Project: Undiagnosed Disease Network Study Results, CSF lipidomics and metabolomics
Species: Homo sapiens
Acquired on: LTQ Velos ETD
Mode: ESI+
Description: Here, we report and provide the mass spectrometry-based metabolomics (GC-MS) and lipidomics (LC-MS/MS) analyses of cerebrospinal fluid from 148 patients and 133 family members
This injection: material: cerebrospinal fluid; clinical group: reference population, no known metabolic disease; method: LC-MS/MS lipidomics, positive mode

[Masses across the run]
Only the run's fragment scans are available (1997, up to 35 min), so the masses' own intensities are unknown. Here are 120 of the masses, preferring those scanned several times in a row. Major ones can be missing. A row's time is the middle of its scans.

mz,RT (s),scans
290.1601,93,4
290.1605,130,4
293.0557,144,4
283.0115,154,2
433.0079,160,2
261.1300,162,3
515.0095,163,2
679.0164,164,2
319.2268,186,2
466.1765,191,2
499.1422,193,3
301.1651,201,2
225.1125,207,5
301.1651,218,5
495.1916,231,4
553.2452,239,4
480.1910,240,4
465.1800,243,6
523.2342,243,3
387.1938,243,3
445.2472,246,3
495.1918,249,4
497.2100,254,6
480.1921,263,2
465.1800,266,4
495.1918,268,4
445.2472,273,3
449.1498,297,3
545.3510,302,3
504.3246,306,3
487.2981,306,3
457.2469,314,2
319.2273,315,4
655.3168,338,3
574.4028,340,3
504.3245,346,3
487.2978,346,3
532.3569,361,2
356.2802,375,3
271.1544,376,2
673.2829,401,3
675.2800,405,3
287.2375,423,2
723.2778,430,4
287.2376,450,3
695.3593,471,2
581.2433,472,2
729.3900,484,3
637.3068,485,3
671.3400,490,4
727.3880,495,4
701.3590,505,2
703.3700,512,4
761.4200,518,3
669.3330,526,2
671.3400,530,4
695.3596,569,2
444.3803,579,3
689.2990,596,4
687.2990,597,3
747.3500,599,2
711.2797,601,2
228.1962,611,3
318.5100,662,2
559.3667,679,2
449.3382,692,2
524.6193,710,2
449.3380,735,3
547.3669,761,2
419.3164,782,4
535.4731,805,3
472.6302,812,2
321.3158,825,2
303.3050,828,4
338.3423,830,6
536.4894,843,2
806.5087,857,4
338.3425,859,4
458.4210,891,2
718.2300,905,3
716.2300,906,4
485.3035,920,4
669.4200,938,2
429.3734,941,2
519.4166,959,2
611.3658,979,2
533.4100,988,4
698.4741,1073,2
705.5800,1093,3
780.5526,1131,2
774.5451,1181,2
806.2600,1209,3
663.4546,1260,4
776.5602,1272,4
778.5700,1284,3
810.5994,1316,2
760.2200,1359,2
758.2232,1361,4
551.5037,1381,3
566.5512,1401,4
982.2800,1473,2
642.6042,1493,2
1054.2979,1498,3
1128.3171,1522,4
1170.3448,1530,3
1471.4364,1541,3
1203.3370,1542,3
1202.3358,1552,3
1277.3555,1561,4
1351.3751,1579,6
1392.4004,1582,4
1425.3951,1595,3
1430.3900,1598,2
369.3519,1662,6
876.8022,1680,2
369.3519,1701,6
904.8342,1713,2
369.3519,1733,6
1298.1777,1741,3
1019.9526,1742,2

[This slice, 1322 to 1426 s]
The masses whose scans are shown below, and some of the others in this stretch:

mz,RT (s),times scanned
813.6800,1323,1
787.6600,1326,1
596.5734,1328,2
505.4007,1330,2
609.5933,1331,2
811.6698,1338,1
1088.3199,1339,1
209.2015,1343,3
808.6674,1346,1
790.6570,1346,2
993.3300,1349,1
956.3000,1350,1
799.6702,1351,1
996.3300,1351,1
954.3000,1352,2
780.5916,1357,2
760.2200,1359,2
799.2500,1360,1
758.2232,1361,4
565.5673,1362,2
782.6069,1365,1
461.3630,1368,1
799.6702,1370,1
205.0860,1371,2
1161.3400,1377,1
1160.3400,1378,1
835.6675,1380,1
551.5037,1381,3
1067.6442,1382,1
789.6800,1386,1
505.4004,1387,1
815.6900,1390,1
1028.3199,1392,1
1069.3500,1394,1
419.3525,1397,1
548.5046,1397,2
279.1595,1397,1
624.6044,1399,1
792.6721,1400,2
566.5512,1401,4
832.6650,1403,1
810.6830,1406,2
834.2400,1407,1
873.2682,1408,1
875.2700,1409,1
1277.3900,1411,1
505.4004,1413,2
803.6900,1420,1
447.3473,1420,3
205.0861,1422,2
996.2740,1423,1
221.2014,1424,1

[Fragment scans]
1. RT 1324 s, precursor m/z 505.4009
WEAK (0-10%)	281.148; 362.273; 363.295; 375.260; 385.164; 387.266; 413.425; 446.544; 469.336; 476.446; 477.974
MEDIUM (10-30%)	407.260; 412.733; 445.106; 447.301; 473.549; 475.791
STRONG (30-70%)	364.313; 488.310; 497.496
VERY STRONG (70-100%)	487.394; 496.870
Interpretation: Best ion formula, uncertain: C30H53N2O4+. A better scan would help confirm this.

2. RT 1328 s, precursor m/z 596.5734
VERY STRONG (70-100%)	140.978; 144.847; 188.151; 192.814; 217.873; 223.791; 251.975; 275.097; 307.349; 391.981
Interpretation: Reads as inorganic or metal-containing ion.

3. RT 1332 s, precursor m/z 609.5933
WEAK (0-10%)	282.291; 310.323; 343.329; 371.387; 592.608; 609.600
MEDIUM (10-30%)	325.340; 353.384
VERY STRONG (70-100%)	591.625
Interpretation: Composition C38H77N2O3+; not identified further. A better scan would help confirm this. Much of the strong signal is not assigned to this ion.

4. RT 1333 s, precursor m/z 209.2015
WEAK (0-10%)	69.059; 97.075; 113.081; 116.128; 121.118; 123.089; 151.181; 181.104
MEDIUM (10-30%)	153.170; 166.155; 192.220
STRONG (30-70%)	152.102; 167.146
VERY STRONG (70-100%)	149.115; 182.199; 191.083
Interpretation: Composition C13H25N2+; not identified further. A better scan would help confirm this.

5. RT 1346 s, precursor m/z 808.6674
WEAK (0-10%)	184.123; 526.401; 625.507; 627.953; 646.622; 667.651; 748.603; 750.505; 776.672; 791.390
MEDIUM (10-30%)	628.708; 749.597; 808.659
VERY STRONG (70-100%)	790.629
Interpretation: Best ion formula, uncertain: C48H90NO8+. A better scan would help confirm this.

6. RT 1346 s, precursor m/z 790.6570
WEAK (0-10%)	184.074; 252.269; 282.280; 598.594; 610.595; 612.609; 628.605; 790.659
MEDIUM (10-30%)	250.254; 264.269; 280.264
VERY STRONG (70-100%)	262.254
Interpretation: Tentatively the lipid HexCer 42:3;O2 (C48H89NO8, [M+H-H2O]+).
Peak assignments:
250.254 C17H32N+
262.254 C18H32N+
264.269 C18H34N+
280.264 C18H34NO+
612.609 C42H78NO+ (C6H10O6 lost)
628.605 C42H78NO2+ (C6H10O5 lost)
790.659 C48H88NO7+ precursor

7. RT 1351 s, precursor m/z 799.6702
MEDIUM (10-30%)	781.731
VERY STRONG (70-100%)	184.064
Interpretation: Probably SM 41:2;O2, C46H91N2O6P, as [M+H]+. A better scan would help confirm this.
Peak assignments:
184.064 C11H8N2O+•

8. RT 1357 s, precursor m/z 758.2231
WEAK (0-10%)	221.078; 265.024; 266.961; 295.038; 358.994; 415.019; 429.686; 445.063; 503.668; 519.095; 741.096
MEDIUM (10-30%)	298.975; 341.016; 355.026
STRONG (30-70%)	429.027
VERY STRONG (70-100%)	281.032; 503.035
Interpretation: Reads as siloxane background ion. A better scan would help confirm this.

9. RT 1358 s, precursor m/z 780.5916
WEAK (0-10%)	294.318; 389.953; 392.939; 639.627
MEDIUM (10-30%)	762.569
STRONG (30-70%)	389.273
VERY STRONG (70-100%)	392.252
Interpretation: Tentatively the lipid PE 40:3 (C45H84NO8P, [M+H-H2O]+).
Peak assignments:
389.273 C27H35NO+•

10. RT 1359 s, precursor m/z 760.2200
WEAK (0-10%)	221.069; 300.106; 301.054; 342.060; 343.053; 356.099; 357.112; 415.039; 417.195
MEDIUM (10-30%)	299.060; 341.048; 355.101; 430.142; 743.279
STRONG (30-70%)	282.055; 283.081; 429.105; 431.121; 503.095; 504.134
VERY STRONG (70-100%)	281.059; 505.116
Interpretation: Reads as siloxane background ion. A better scan would help confirm this.

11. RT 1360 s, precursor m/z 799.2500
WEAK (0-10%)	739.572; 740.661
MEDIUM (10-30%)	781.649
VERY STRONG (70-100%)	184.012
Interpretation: Best ion formula, uncertain: C38H42Cl2N8NaO6+.

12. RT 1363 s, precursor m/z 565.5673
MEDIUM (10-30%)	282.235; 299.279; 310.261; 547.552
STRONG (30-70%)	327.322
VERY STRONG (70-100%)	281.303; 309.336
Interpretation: Composition C36H73N2O2+; not identified further. A better scan would help confirm this.

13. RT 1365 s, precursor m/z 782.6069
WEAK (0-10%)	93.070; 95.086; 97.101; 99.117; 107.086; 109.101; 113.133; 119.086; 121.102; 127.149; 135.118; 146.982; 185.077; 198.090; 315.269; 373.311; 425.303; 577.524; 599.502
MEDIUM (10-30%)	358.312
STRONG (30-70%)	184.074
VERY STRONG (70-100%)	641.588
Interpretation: Composition C45H85NO7P+; not identified further. Likely class: Glycerophospholipids.
Peak assignments:
95.086 C7H11+
97.101 C7H13+
109.101 C8H13+
184.074 C5H15NO4P+
198.090 C6H17NO4P+
358.312 C24H40NO+
373.311 C25H41O2+
641.588 C43H77O3+ (C2H8NO4P lost)

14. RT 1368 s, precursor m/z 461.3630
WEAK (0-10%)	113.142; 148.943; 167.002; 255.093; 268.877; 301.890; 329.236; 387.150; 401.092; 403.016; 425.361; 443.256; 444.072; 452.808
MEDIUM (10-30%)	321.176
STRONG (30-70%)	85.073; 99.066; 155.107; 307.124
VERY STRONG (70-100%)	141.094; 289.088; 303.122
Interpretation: Composition C29H49O4+; not identified further. A better scan would help confirm this. Much of the strong signal is not assigned to this ion.

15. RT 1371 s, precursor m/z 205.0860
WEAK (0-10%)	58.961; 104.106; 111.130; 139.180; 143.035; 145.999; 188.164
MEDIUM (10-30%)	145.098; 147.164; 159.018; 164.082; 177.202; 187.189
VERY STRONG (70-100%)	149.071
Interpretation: Best ion formula, uncertain: C12H13O3+. A better scan would help confirm this. Much of the strong signal is not assigned to this ion.

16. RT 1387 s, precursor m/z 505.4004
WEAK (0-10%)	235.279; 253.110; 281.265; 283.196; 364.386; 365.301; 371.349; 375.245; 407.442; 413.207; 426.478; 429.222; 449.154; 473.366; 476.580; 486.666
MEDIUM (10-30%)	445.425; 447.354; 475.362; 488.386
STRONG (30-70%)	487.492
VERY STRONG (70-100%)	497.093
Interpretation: Best ion formula, uncertain: C30H53N2O4+. A better scan would help confirm this.

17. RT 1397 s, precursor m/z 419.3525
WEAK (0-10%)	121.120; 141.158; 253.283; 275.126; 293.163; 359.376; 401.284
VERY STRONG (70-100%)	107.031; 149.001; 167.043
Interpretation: Best ion formula, uncertain: C27H47O3+. A better scan would help confirm this. Much of the strong signal is not assigned to this ion.

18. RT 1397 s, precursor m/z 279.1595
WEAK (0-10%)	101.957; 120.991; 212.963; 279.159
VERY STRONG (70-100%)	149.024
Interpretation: Ion C16H23O4+, likely [M+H]+ of C16H22O4; structure open. Likely class: Benzene and substituted derivatives.
Peak assignments:
149.024 C8H5O3+ (C8H18O lost)
279.159 C16H23O4+ precursor
Possible structures for C16H22O4 [M+H]+ (probability):
0.30 Dibutyl phthalate, CCCCOC(=O)c1ccccc1C(=O)OCCCC
0.08 Octyl hydrogen phthalate, CCCCCCCCOC(=O)c1ccccc1C(=O)O
0.07 Diisobutyl phthalate, CC(C)COC(=O)c1ccccc1C(=O)OCC(C)C
0.55 not listed

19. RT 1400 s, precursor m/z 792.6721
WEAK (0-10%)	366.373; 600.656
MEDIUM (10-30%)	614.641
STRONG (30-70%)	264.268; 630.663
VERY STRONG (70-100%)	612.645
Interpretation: Probably HexCer 42:2;O2, C48H91NO8, as [M+H-H2O]+. A better scan would help confirm this.
Peak assignments:
612.645 C43H82N+ (C5H8O7 lost)

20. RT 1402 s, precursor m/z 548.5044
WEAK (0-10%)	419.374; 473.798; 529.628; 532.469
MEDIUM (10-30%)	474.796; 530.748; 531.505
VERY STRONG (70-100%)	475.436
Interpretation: Best ion formula, uncertain: C35H66NO3+. A better scan would help confirm this.

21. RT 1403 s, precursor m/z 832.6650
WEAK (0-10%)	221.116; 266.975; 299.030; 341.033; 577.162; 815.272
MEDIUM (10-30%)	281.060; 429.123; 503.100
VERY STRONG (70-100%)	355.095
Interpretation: Composition C48H91NNaO8+; not identified further. Another ion of the same compound would help confirm this.

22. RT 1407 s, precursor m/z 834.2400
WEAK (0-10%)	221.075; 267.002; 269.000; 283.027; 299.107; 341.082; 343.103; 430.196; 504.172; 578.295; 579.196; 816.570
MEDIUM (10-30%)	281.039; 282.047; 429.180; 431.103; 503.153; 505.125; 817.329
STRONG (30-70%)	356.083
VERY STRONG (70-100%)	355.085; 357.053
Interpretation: Reads as siloxane background ion. A better scan would help confirm this.

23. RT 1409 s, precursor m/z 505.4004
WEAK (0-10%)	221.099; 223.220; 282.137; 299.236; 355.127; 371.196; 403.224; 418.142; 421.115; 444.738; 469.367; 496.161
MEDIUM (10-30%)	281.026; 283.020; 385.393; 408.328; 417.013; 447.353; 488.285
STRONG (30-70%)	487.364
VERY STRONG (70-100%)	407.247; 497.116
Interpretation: Best ion formula, uncertain: C30H53N2O4+. A better scan would help confirm this.

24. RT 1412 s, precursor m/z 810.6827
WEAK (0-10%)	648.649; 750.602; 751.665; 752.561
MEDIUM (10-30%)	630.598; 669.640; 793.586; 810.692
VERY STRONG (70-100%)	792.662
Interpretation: Best ion formula, uncertain: C48H92NO8+.

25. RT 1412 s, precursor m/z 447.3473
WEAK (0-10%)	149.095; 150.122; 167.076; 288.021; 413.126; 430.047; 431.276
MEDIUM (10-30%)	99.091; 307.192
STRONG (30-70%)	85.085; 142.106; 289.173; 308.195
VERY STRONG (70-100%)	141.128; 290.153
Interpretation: Best ion formula, uncertain: C28H47O4+.

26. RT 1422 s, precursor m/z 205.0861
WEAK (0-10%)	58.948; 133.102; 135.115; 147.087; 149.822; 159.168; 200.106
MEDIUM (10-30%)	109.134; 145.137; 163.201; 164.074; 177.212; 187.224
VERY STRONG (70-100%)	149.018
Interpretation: Best ion formula, uncertain: C12H13O3+. A better scan would help confirm this. Much of the strong signal is not assigned to this ion.

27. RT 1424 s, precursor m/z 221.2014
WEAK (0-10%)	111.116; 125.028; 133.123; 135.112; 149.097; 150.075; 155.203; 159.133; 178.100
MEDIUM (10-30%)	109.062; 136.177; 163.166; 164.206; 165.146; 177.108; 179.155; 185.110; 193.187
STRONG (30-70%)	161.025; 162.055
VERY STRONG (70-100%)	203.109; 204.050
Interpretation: Precursor loses C3H6 to 179.155. Formula: undetermined. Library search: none.

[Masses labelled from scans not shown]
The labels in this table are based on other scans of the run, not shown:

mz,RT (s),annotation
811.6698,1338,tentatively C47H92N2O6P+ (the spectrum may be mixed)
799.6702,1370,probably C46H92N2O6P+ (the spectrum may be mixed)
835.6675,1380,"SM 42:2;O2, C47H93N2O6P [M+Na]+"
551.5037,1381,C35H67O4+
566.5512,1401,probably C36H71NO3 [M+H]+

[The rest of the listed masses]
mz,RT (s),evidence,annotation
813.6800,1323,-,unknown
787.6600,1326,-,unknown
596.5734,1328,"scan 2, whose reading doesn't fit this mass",unknown
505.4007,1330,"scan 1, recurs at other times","tentatively C30H53N2O4+ (perhaps background, or a peak's tail)"
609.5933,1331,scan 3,probably C38H77N2O3+ (the spectrum may be mixed)
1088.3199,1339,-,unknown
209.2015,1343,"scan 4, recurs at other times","probably C13H25N2+ (perhaps background, or a peak's tail)"
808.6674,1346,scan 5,tentatively C48H90NO8+
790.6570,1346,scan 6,"tentatively HexCer 42:3;O2, C48H89NO8 [M+H-H2O]+"
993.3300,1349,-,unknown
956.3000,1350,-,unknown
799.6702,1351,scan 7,"likely SM 41:2;O2, C46H91N2O6P [M+H]+"
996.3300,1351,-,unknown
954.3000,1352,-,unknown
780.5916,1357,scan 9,"tentatively PE 40:3, C45H84NO8P [M+H-H2O]+"
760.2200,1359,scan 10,probably a siloxane background ion
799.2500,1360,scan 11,tentatively C38H42Cl2N8NaO6+
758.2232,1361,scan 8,probably a siloxane background ion
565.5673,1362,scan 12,probably C36H73N2O2+
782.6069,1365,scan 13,C45H85NO7P+
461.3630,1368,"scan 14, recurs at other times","probably C29H49O4+ (the spectrum may be mixed) (perhaps background, or a peak's tail)"
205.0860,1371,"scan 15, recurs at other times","tentatively C12H13O3+ (the spectrum may be mixed) (perhaps background, or a peak's tail)"
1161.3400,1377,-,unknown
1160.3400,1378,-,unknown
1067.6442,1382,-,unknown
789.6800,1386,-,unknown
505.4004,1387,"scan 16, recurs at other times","tentatively C30H53N2O4+ (perhaps background, or a peak's tail)"
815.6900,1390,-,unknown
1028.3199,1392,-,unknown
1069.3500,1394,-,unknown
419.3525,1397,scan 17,tentatively C27H47O3+ (the spectrum may be mixed)
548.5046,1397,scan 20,tentatively C35H66NO3+
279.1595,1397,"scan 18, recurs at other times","probably C16H22O4 [M+H]+ (perhaps background, or a peak's tail)"
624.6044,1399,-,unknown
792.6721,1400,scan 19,"likely HexCer 42:2;O2, C48H91NO8 [M+H-H2O]+"
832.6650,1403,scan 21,probably C48H91NNaO8+
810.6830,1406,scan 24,tentatively C48H92NO8+
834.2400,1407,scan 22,probably a siloxane background ion
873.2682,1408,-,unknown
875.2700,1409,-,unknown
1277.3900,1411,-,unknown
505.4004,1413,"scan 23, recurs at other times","tentatively C30H53N2O4+ (perhaps background, or a peak's tail)"
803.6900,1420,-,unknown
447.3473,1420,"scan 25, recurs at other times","tentatively C28H47O4+ (perhaps background, or a peak's tail)"
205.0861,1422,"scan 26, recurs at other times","tentatively C12H13O3+ (the spectrum may be mixed) (perhaps background, or a peak's tail)"
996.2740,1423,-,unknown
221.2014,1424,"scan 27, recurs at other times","unknown (perhaps background, or a peak's tail)"